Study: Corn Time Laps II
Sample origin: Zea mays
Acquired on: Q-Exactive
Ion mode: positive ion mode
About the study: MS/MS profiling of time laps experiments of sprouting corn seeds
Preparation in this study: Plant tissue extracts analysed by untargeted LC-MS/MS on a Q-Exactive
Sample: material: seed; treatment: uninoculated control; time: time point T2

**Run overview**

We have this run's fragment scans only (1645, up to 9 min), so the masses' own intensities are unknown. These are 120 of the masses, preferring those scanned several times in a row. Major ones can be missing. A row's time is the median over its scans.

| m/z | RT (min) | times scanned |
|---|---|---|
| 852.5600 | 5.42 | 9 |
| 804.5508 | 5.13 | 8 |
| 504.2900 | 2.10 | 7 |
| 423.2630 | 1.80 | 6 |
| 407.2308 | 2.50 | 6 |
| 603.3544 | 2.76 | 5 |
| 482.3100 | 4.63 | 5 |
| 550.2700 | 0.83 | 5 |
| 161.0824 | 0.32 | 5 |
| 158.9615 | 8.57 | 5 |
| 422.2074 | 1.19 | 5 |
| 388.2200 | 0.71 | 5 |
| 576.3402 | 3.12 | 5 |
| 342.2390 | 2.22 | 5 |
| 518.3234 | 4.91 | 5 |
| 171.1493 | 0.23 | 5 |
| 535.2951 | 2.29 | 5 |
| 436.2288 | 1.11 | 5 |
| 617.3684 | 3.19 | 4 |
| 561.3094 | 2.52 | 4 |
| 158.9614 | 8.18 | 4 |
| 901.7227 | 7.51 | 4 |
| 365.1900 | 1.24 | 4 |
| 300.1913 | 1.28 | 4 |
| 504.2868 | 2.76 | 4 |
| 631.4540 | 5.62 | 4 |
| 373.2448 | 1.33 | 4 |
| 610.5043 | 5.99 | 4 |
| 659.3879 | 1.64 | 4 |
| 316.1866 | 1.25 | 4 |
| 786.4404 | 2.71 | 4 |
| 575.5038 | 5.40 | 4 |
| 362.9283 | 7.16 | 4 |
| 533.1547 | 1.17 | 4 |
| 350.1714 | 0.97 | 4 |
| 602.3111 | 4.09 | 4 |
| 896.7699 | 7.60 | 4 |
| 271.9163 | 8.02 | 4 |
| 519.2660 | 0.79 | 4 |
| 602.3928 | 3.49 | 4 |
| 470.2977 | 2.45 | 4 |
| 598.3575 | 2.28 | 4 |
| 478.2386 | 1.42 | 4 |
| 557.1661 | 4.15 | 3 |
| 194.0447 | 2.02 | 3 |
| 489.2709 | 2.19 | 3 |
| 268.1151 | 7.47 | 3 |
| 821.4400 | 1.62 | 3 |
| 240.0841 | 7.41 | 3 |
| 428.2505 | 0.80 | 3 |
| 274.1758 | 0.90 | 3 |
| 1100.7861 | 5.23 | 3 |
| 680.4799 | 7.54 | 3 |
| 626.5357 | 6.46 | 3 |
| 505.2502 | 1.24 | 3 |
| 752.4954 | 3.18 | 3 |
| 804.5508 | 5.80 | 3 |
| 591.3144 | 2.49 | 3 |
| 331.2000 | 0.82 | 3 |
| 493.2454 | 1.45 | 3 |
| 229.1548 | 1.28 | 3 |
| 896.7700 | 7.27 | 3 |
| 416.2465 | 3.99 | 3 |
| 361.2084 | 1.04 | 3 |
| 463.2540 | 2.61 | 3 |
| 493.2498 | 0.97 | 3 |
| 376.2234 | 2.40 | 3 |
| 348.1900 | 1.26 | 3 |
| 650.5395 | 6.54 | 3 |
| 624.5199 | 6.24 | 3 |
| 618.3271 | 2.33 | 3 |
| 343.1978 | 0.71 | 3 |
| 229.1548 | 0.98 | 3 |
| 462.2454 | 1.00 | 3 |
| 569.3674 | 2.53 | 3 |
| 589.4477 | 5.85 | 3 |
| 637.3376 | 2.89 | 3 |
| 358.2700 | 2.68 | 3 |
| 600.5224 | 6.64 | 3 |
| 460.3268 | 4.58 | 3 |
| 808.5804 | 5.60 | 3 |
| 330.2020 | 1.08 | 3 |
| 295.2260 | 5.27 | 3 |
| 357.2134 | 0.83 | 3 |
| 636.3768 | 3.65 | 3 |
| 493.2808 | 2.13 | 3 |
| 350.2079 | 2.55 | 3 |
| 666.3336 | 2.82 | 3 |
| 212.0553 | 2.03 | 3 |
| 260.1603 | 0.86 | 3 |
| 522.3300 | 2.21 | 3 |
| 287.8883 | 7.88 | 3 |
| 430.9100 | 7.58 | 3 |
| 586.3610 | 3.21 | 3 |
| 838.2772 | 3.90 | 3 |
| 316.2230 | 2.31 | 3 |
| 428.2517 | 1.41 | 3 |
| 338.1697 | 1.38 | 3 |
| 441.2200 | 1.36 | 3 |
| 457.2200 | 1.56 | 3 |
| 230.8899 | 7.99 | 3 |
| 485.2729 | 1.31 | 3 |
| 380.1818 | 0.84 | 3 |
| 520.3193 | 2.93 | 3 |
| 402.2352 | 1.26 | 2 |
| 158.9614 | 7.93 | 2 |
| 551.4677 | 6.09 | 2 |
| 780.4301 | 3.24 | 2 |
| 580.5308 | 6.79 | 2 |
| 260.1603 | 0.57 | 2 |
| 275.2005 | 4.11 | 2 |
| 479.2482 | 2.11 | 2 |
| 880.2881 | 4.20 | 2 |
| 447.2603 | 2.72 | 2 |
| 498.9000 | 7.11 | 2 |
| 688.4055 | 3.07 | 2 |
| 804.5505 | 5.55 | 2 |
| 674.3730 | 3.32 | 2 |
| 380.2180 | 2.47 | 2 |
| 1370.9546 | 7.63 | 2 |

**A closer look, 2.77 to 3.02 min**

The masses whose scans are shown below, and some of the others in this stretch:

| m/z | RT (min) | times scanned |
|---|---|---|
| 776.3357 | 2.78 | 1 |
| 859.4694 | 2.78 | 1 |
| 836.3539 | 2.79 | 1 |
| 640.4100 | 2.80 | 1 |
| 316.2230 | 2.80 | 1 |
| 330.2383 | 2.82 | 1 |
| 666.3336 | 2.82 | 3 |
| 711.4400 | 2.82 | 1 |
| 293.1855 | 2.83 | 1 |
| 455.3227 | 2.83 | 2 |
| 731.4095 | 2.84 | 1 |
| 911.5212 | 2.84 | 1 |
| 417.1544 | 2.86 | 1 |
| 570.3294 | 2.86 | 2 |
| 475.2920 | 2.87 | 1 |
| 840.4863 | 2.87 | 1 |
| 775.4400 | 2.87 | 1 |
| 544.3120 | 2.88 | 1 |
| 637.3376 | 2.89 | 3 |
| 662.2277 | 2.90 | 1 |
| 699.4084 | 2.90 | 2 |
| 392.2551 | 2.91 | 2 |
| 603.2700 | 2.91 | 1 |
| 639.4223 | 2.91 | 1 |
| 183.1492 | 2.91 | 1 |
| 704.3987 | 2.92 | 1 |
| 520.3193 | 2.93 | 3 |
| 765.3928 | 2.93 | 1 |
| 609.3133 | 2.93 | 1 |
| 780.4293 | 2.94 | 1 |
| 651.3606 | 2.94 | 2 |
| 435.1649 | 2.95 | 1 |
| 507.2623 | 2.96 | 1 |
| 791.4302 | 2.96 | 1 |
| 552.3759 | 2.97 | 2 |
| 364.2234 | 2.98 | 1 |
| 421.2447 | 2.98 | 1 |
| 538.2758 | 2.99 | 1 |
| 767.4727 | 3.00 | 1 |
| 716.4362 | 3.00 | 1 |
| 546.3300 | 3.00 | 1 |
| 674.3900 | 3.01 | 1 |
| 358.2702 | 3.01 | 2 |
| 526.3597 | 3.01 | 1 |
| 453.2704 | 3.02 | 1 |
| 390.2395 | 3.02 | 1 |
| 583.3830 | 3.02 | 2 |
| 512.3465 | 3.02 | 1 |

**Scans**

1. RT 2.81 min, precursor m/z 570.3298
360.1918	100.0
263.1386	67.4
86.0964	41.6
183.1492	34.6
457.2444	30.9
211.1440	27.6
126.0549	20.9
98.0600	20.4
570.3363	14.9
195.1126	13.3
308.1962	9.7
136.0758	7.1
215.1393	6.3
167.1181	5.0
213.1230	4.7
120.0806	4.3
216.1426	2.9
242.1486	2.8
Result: Ion C30H44N5O6+, likely [M+H]+ of C30H43N5O6; structure open.
Peak formulas, by exact mass: m/z 457.2444 C24H33N4O5+; m/z 360.1918 C19H26N3O4+; m/z 308.1962 C16H26N3O3+; m/z 263.1386 C14H19N2O3+; m/z 215.1393 C10H19N2O3+; m/z 213.1230 C10H17N2O3+; m/z 211.1440 C11H19N2O2+; m/z 195.1126 C10H15N2O2+; m/z 183.1492 C10H19N2O+; m/z 167.1181 C9H15N2O+; m/z 136.0758 C8H10NO+; m/z 126.0549 C6H8NO2+; m/z 120.0806 C8H10N+; m/z 98.0600 C5H8NO+; m/z 86.0964 C5H12N+

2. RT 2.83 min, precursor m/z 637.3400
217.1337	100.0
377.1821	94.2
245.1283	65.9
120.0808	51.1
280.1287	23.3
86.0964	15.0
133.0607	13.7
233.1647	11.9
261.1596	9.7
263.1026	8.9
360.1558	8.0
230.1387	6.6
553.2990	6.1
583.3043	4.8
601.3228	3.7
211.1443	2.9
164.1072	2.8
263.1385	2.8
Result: Low-mass fragments fit 120.0808 C8H10N+, 86.0964 C5H12N+. Possible markers: 120.0808 (phenylalanine immonium).

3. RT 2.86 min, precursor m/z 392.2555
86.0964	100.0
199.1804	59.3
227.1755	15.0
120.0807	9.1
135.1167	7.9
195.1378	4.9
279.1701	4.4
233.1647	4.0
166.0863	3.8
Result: [M+H]+ of C21H33N3O4; a weak lead is Leu-Leu-Phe, CC(C)CC(N)C(=O)NC(CC(C)C)C(=O)NC(Cc1ccccc1)C(=O)O or something close to it.
Peak formulas, by exact mass: m/z 279.1701 C15H23N2O3+; m/z 233.1647 C14H21N2O+; m/z 227.1755 C12H23N2O2+; m/z 199.1804 C11H23N2O+; m/z 195.1378 C12H19O2+; m/z 135.1167 C10H15+; m/z 120.0807 C8H10N+; m/z 86.0964 C5H12N+
Chance of each structure for C21H33N3O4 [M+H]+: 0.21 Leu-Leu-Phe, CC(C)CC(N)C(=O)NC(CC(C)C)C(=O)NC(Cc1ccccc1)C(=O)O; 0.05 Ile-Leu-Phe, CCC(C)C(N)C(=O)NC(CC(C)C)C(=O)NC(Cc1ccccc1)C(=O)O; 0.05 Leu-Ile-Phe, CCC(C)C(NC(=O)C(N)CC(C)C)C(=O)NC(Cc1ccccc1)C(=O)O; 0.04 Ile-Ile-Phe, CCC(C)C(N)C(=O)NC(C(=O)NC(Cc1ccccc1)C(=O)O)C(C)CC; 0.65 something else

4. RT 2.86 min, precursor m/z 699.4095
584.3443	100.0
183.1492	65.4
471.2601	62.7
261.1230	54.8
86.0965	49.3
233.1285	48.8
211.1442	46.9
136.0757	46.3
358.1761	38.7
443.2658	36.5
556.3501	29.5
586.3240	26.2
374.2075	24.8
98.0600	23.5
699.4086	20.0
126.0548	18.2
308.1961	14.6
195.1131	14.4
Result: Low-mass fragments fit 136.0757 C8H10NO+, 98.0600 C5H8NO+, 86.0965 C5H12N+. Possible markers: 136.0757 (tyrosine immonium), 86.0965 (leucine or isoleucine immonium).

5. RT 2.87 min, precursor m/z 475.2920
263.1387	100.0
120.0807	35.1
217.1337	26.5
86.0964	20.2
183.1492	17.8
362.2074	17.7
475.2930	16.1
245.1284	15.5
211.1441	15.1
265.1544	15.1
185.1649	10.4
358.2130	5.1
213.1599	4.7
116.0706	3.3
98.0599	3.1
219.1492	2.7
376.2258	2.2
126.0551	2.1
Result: Tentative composition C25H39N4O5+.
Peak formulas, by exact mass: m/z 475.2930 precursor; m/z 362.2074 C19H28N3O4+; m/z 358.2130 C20H28N3O3+; m/z 265.1544 C14H21N2O3+; m/z 263.1387 C14H19N2O3+; m/z 245.1284 C14H17N2O2+; m/z 217.1337 C13H17N2O+; m/z 213.1599 C11H21N2O2+; m/z 211.1441 C11H19N2O2+; m/z 185.1649 C10H21N2O+; m/z 183.1492 C10H19N2O+; m/z 120.0807 C8H10N+; m/z 86.0964 C5H12N+

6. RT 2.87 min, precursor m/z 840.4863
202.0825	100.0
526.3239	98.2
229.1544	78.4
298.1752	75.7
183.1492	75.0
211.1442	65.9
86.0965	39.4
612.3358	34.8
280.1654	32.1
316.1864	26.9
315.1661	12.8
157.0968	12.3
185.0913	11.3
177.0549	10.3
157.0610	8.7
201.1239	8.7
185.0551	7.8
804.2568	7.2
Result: Ion C38H66N9O12+, likely [M+H]+ of C38H65N9O12; structure open.
Peak formulas, by exact mass: m/z 316.1864 C14H26N3O5+; m/z 298.1752 C14H24N3O4+; m/z 280.1654 C14H22N3O3+; m/z 229.1544 C11H21N2O3+; m/z 211.1442 C11H19N2O2+; m/z 202.0825 C7H12N3O4+; m/z 201.1239 C9H17N2O3+; m/z 185.0913 C8H13N2O3+; m/z 185.0551 C7H9N2O4+; m/z 183.1492 C10H19N2O+; m/z 177.0549 C10H9O3+; m/z 157.0968 C7H13N2O2+; m/z 157.0610 C6H9N2O3+; m/z 86.0965 C5H12N+

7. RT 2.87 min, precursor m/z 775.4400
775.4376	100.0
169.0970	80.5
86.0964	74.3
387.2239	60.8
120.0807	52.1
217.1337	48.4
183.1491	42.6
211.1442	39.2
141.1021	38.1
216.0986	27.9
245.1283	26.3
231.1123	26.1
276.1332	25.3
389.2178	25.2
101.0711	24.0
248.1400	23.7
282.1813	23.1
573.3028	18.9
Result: Low-mass fragments fit 120.0807 C8H10N+, 101.0711 C4H9N2O+, 86.0964 C5H12N+. Possible markers: 120.0807 (phenylalanine immonium), 86.0964 (leucine or isoleucine immonium).

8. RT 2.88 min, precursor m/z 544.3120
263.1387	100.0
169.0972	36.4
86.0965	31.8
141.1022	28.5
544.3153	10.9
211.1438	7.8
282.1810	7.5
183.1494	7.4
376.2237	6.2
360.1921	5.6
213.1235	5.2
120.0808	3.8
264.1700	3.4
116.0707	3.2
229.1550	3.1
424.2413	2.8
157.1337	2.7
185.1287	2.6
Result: Ion C28H42N5O6+, likely [M+H]+ of C28H41N5O6; structure open.
Peak formulas, by exact mass: m/z 544.3153 precursor; m/z 376.2237 C20H30N3O4+; m/z 360.1921 C19H26N3O4+; m/z 282.1810 C14H24N3O3+; m/z 263.1387 C14H19N2O3+; m/z 213.1235 C10H17N2O3+; m/z 211.1438 C11H19N2O2+; m/z 183.1494 C10H19N2O+; m/z 169.0972 C8H13N2O2+; m/z 141.1022 C7H13N2O+; m/z 86.0965 C5H12N+

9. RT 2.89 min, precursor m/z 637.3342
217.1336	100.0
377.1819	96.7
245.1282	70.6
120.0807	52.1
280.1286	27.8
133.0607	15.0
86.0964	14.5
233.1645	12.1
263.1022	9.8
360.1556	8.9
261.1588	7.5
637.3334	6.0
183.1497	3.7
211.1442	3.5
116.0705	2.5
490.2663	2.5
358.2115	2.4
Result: Low-mass fragments fit 120.0807 C8H10N+, 86.0964 C5H12N+. Possible markers: 120.0807 (phenylalanine immonium).

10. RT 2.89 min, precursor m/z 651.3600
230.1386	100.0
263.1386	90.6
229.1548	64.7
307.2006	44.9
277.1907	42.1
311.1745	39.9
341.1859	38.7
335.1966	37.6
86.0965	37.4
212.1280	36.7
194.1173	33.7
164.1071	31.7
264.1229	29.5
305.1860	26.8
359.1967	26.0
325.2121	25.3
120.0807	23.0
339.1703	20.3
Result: Ion C32H51N4O10+, likely [M+H]+ of C32H50N4O10; structure open. A better scan would help confirm this.
Peak formulas, by exact mass: m/z 359.1967 C20H27N2O4+; m/z 341.1859 C20H25N2O3+; m/z 339.1703 C20H23N2O3+; m/z 335.1966 C18H27N2O4+; m/z 325.2121 C17H29N2O4+; m/z 311.1745 C19H23N2O2+; m/z 307.2006 C17H27N2O3+; m/z 305.1860 C17H25N2O3+; m/z 277.1907 C16H25N2O2+; m/z 264.1229 C14H18NO4+; m/z 263.1386 C14H19N2O3+; m/z 230.1386 C11H20NO4+; m/z 229.1548 C11H21N2O3+; m/z 212.1280 C11H18NO3+; m/z 194.1173 C11H16NO2+; m/z 164.1071 C10H14NO+; m/z 120.0807 C8H10N+; m/z 86.0965 C5H12N+

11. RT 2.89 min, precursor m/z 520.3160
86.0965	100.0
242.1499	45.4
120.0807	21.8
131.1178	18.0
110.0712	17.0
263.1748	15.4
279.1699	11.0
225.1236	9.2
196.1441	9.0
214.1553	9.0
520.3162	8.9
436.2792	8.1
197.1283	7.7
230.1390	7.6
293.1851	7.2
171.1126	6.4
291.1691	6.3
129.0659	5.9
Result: Ion C26H42N5O6+, likely [M+H]+ of C26H41N5O6; structure open.
Peak formulas, by exact mass: m/z 520.3162 precursor; m/z 436.2792 C23H38N3O5+; m/z 293.1851 C16H25N2O3+; m/z 279.1699 C15H23N2O3+; m/z 263.1748 C15H23N2O2+; m/z 242.1499 C11H20N3O3+; m/z 225.1236 C11H17N2O3+; m/z 214.1553 C10H20N3O2+; m/z 197.1283 C10H17N2O2+; m/z 196.1441 C10H18N3O+; m/z 171.1126 C8H15N2O2+; m/z 131.1178 C6H15N2O+; m/z 129.0659 C5H9N2O2+; m/z 120.0807 C8H10N+; m/z 110.0712 C5H8N3+; m/z 86.0965 C5H12N+
Chance of each structure for C26H41N5O6 [M+H]+: 0.09 CC(C)CC(N)C(=O)NC(CCC(N)=O)C(=O)NC(CC(C)C)C(=O)NC(Cc1ccccc1)C(=O)O (in silico); 0.03 CCC(C)C(NC(=O)C(CCC(N)=O)NC(=O)C(N)CC(C)C)C(=O)NC(Cc1ccccc1)C(=O)O (in silico); 0.88 something else

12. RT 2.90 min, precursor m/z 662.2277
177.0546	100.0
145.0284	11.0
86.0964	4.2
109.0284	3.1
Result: Ion C28H40NO17+, likely [M+NH4]+ of C28H36O17; structure open. Class: Carboxylic acids and derivatives.
Peak formulas, by exact mass: m/z 177.0546 C10H9O3+; m/z 145.0284 C9H5O2+

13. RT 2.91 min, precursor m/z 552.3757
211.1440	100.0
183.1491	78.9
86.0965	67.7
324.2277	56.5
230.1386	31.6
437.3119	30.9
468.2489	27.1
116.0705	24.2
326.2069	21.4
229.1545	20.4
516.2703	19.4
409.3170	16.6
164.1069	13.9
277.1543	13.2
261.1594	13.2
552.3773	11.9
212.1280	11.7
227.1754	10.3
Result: Ion C28H50N5O6+, likely [M+H]+ of C28H49N5O6; structure open. A better scan would help confirm this.
Peak formulas, by exact mass: m/z 552.3773 precursor; m/z 437.3119 C23H41N4O4+; m/z 409.3170 C22H41N4O3+; m/z 326.2069 C16H28N3O4+; m/z 324.2277 C17H30N3O3+; m/z 277.1543 C15H21N2O3+; m/z 261.1594 C15H21N2O2+; m/z 230.1386 C11H20NO4+; m/z 229.1545 C11H21N2O3+; m/z 227.1754 C12H23N2O2+; m/z 212.1280 C11H18NO3+; m/z 211.1440 C11H19N2O2+; m/z 183.1491 C10H19N2O+; m/z 164.1069 C10H14NO+; m/z 116.0705 C5H10NO2+; m/z 86.0965 C5H12N+
Chance of each structure for C28H49N5O6 [M+H]+: 0.24 CC(C)CC(N)C(=O)N1CCCC1C(=O)NC(CC(C)C)C(=O)N1CCCC1C(=O)NC(CC(C)C)C(=O)O; 0.08 CCC(C)C(N)C(=O)N1CCCC1C(=O)NC(C(=O)N1CCCC1C(=O)NC(C(=O)O)C(C)CC)C(C)CC (in silico); 0.68 something else

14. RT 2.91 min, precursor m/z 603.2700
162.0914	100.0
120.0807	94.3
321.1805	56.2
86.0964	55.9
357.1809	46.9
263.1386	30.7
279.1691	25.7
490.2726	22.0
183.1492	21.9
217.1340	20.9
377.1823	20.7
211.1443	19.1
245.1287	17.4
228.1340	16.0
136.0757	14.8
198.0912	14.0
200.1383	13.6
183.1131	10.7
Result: Low-mass fragments fit 120.0807 C8H10N+, 86.0964 C5H12N+. Possible markers: 120.0807 (phenylalanine immonium), 86.0964 (leucine or isoleucine immonium). Tentative formulas, best first: C34H39N2O8+ 0.09.

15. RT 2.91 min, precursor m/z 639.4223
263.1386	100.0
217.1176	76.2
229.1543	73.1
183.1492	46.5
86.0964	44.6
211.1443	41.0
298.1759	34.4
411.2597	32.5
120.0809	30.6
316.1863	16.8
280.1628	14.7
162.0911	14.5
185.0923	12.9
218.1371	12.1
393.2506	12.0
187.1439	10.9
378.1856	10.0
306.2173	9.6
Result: Low-mass fragments fit 120.0809 C8H10N+, 86.0964 C5H12N+. Possible markers: 120.0809 (phenylalanine immonium), 86.0964 (leucine or isoleucine immonium).

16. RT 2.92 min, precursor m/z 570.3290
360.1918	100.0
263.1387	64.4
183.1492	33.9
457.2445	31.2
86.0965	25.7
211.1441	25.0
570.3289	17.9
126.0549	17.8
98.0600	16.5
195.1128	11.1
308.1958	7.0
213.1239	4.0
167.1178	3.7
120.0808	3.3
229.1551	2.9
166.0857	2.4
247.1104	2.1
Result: Ion C30H44N5O6+, likely [M+H]+ of C30H43N5O6; structure open. Class: Polypeptides.
Peak formulas, by exact mass: m/z 570.3289 precursor; m/z 457.2445 C24H33N4O5+; m/z 360.1918 C19H26N3O4+; m/z 308.1958 C16H26N3O3+; m/z 263.1387 C14H19N2O3+; m/z 211.1441 C11H19N2O2+; m/z 195.1128 C10H15N2O2+; m/z 183.1492 C10H19N2O+; m/z 126.0549 C6H8NO2+; m/z 98.0600 C5H8NO+; m/z 86.0965 C5H12N+

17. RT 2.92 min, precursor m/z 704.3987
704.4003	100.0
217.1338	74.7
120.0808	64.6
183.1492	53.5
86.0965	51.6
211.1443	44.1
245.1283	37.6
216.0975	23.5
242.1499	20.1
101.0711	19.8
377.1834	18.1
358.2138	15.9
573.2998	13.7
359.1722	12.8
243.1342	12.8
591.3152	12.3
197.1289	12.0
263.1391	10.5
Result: Low-mass fragments fit 120.0808 C8H10N+, 101.0711 C4H9N2O+, 86.0965 C5H12N+. Possible markers: 120.0808 (phenylalanine immonium), 86.0965 (leucine or isoleucine immonium).

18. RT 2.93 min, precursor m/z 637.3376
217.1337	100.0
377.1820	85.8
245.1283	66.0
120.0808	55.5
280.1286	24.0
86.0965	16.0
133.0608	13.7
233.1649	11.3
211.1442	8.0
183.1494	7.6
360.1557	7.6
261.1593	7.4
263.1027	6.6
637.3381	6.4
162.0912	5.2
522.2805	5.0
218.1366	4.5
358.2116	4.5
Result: Low-mass fragments fit 120.0808 C8H10N+, 86.0965 C5H12N+. Possible markers: 120.0808 (phenylalanine immonium), 86.0965 (leucine or isoleucine immonium).

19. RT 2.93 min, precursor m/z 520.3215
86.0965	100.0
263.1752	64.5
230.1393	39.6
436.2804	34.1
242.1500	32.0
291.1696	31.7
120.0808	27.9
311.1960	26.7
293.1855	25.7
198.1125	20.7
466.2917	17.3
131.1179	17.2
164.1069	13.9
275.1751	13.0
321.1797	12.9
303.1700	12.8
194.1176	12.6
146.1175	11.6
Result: Tentative composition C24H46N3O9+. Another ion of the same compound would help confirm this.
Peak formulas, by exact mass: m/z 466.2917 C24H40N3O6+; m/z 436.2804 C23H38N3O5+; m/z 311.1960 C16H27N2O4+; m/z 275.1751 C16H23N2O2+; m/z 263.1752 C15H23N2O2+; m/z 242.1500 C11H20N3O3+; m/z 230.1393 C11H20NO4+; m/z 198.1125 C10H16NO3+; m/z 194.1176 C11H16NO2+; m/z 164.1069 C10H14NO+; m/z 146.1175 C7H16NO2+; m/z 131.1179 C6H15N2O+; m/z 120.0808 C8H10N+; m/z 86.0965 C5H12N+

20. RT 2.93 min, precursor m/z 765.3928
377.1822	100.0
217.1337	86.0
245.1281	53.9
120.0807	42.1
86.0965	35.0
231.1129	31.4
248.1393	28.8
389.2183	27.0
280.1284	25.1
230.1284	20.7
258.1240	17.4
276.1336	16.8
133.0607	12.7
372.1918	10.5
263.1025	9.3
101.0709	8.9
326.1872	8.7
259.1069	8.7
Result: Ion C38H53N8O9+, likely [M+H]+ of C38H52N8O9; structure open. Class: Polypeptides.
Peak formulas, by exact mass: m/z 326.1872 C19H24N3O2+; m/z 280.1284 C13H18N3O4+; m/z 276.1336 C14H18N3O3+; m/z 263.1025 C13H15N2O4+; m/z 259.1069 C14H15N2O3+; m/z 258.1240 C14H16N3O2+; m/z 248.1393 C13H18N3O2+; m/z 245.1281 C14H17N2O2+; m/z 231.1129 C13H15N2O2+; m/z 230.1284 C13H16N3O+; m/z 217.1337 C13H17N2O+; m/z 133.0607 C4H9N2O3+; m/z 120.0807 C8H10N+; m/z 101.0709 C4H9N2O+; m/z 86.0965 C5H12N+

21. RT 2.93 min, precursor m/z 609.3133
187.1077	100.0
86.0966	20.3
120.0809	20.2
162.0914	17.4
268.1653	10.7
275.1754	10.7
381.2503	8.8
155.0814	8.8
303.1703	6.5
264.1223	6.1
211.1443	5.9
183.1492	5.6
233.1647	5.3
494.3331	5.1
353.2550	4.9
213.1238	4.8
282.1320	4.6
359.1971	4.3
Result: Ion C29H45N4O10+, likely [M+H]+ of C29H44N4O10; structure open.
Peak formulas, by exact mass: m/z 359.1971 C20H27N2O4+; m/z 303.1703 C17H23N2O3+; m/z 275.1754 C16H23N2O2+; m/z 268.1653 C13H22N3O3+; m/z 264.1223 C14H18NO4+; m/z 233.1647 C14H21N2O+; m/z 213.1238 C10H17N2O3+; m/z 211.1443 C11H19N2O2+; m/z 187.1077 C8H15N2O3+; m/z 183.1492 C10H19N2O+; m/z 162.0914 C10H12NO+; m/z 155.0814 C7H11N2O2+; m/z 120.0809 C8H10N+; m/z 86.0966 C5H12N+

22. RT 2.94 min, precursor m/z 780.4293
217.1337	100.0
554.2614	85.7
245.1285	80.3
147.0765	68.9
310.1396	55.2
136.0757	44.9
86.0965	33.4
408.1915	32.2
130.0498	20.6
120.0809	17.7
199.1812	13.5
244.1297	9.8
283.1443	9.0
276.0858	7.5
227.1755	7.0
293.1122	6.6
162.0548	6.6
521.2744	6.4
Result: Low-mass fragments fit 147.0765 C5H11N2O3+, 136.0757 C8H10NO+, 130.0498 C5H8NO3+, 120.0809 C8H10N+, 86.0965 C5H12N+. Possible markers: 136.0757 (tyrosine immonium), 120.0809 (phenylalanine immonium), 86.0965 (leucine or isoleucine immonium).

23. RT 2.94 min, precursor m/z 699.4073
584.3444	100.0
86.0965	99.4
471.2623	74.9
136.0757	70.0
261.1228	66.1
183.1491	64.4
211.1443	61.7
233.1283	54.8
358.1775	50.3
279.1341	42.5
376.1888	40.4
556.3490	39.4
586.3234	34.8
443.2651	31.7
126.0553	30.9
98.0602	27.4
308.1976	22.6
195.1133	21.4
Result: Tentative composition C36H55N6O8+. Another ion of the same compound would help confirm this.
Peak formulas, by exact mass: m/z 586.3234 C30H44N5O7+; m/z 584.3444 C31H46N5O6+; m/z 556.3490 C30H46N5O5+; m/z 308.1976 C16H26N3O3+; m/z 261.1228 C14H17N2O3+; m/z 233.1283 C13H17N2O2+; m/z 211.1443 C11H19N2O2+; m/z 195.1133 C10H15N2O2+; m/z 183.1491 C10H19N2O+; m/z 136.0757 C8H10NO+; m/z 126.0553 C6H8NO2+; m/z 98.0602 C5H8NO+; m/z 86.0965 C5H12N+

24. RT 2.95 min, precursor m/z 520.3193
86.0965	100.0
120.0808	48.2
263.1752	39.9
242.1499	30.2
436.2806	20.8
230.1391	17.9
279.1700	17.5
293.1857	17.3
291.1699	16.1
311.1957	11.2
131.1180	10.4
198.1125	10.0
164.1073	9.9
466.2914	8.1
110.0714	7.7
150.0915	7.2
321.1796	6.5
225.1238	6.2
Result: Tentative composition C24H46N3O9+. Another ion of the same compound would help confirm this.
Peak formulas, by exact mass: m/z 466.2914 C24H40N3O6+; m/z 436.2806 C23H38N3O5+; m/z 311.1957 C16H27N2O4+; m/z 279.1700 C15H23N2O3+; m/z 263.1752 C15H23N2O2+; m/z 242.1499 C11H20N3O3+; m/z 230.1391 C11H20NO4+; m/z 225.1238 C11H17N2O3+; m/z 198.1125 C10H16NO3+; m/z 164.1073 C10H14NO+; m/z 150.0915 C9H12NO+; m/z 131.1180 C6H15N2O+; m/z 120.0808 C8H10N+; m/z 110.0714 C5H8N3+; m/z 86.0965 C5H12N+

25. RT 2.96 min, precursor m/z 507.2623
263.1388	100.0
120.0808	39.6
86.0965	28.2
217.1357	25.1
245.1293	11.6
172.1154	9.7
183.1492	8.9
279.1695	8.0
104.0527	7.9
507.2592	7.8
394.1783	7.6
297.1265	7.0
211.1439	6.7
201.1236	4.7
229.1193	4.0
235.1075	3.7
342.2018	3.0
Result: Low-mass fragments fit 120.0808 C8H10N+, 86.0965 C5H12N+. Possible markers: 120.0808 (phenylalanine immonium), 86.0965 (leucine or isoleucine immonium).

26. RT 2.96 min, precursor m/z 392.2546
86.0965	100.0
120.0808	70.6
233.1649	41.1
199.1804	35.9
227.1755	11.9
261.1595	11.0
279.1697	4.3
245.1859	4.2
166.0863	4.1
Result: Ion C21H34N3O4+, likely [M+H]+ of C21H33N3O4; structure open. Class: Polypeptides.
Peak formulas, by exact mass: m/z 279.1697 C15H23N2O3+; m/z 261.1595 C15H21N2O2+; m/z 245.1859 C12H25N2O3+; m/z 233.1649 C14H21N2O+; m/z 227.1755 C12H23N2O2+; m/z 199.1804 C11H23N2O+; m/z 166.0863 C9H12NO2+; m/z 120.0808 C8H10N+; m/z 86.0965 C5H12N+
Chance of each structure for C21H33N3O4 [M+H]+: 0.14 Leu-Leu-Phe, CC(C)CC(N)C(=O)NC(CC(C)C)C(=O)NC(Cc1ccccc1)C(=O)O; 0.05 Ile-Leu-Phe, CCC(C)C(N)C(=O)NC(CC(C)C)C(=O)NC(Cc1ccccc1)C(=O)O; 0.04 Ile-Ile-Phe, CCC(C)C(N)C(=O)NC(C(=O)NC(Cc1ccccc1)C(=O)O)C(C)CC; 0.03 Leu-Ile-Phe, CCC(C)C(NC(=O)C(N)CC(C)C)C(=O)NC(Cc1ccccc1)C(=O)O; 0.74 something else

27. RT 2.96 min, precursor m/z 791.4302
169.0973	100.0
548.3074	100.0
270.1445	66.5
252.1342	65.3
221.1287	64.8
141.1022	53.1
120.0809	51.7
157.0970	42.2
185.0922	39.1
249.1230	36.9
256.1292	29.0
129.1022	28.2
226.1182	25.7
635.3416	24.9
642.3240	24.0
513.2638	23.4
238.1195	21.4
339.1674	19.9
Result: Low-mass fragments fit 169.0973 C8H13N2O2+, 129.1022 C6H13N2O+, 120.0809 C8H10N+. Possible markers: 120.0809 (phenylalanine immonium).

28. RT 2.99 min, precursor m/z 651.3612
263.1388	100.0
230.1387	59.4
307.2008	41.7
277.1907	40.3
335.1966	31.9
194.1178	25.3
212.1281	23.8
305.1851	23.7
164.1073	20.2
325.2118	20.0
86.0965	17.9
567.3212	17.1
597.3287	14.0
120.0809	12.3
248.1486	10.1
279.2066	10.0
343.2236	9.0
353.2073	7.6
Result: Ion C32H51N4O10+, likely [M+H]+ of C32H50N4O10; structure open. A better scan would help confirm this.
Peak formulas, by exact mass: m/z 597.3287 C32H45N4O7+; m/z 353.2073 C18H29N2O5+; m/z 343.2236 C17H31N2O5+; m/z 335.1966 C18H27N2O4+; m/z 325.2118 C17H29N2O4+; m/z 307.2008 C17H27N2O3+; m/z 305.1851 C17H25N2O3+; m/z 279.2066 C16H27N2O2+; m/z 277.1907 C16H25N2O2+; m/z 263.1388 C14H19N2O3+; m/z 248.1486 C11H22NO5+; m/z 230.1387 C11H20NO4+; m/z 212.1281 C11H18NO3+; m/z 194.1178 C11H16NO2+; m/z 164.1073 C10H14NO+; m/z 120.0809 C8H10N+; m/z 86.0965 C5H12N+

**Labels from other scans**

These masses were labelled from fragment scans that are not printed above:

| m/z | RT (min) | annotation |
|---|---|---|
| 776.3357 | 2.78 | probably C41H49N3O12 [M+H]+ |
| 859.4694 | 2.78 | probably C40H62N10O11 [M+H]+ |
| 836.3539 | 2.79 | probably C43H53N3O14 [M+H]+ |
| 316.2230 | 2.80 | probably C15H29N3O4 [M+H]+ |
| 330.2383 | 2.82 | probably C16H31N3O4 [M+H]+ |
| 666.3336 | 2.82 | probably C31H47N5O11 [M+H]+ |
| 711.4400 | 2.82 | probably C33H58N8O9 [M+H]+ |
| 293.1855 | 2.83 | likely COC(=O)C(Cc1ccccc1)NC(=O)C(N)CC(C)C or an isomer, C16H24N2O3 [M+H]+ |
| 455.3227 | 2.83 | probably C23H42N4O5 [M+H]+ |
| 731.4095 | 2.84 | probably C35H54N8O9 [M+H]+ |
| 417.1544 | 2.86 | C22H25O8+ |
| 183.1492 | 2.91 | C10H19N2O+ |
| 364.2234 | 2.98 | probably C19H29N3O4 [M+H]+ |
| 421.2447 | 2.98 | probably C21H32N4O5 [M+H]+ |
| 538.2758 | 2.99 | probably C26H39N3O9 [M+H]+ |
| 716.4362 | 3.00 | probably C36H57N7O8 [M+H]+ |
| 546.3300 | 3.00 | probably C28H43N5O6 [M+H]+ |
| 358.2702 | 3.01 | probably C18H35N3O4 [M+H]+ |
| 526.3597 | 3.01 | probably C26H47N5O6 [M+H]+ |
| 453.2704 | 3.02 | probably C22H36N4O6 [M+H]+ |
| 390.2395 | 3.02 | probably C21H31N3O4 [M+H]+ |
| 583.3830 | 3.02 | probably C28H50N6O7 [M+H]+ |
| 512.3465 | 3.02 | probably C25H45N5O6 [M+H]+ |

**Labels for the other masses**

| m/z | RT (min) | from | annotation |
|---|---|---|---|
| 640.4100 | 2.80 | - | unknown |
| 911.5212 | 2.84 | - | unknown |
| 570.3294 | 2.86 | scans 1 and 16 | probably C30H43N5O6 [M+H]+ |
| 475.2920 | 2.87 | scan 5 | tentatively C25H39N4O5+ |
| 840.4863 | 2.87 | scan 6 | probably C38H65N9O12 [M+H]+ |
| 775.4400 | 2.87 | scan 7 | unknown |
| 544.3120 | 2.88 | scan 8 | probably C28H41N5O6 [M+H]+ |
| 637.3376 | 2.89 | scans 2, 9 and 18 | unknown |
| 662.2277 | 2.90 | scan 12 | probably C28H36O17 [M+NH4]+ |
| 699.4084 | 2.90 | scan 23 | tentatively C36H55N6O8+ |
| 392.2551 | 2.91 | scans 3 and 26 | tentatively Leu-Leu-Phe or an isomer, C21H33N3O4 [M+H]+ |
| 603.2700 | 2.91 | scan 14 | unknown |
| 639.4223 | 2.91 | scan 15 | unknown |
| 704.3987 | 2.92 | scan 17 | unknown |
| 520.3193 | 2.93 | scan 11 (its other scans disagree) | probably C26H41N5O6 [M+H]+ |
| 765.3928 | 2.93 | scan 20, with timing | probably C38H52N8O9 [M+H]+, though it may just be [2M+K]+ of the molecule that gives 364.2234 (C19H29N3O4) |
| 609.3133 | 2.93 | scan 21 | probably C29H44N4O10 [M+H]+ |
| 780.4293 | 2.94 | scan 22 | unknown |
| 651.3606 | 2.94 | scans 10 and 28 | probably C32H50N4O10 [M+H]+ |
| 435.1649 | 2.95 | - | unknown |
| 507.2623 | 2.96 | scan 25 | unknown |
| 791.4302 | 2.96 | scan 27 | unknown |
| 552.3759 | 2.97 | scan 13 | probably C28H49N5O6 [M+H]+ |
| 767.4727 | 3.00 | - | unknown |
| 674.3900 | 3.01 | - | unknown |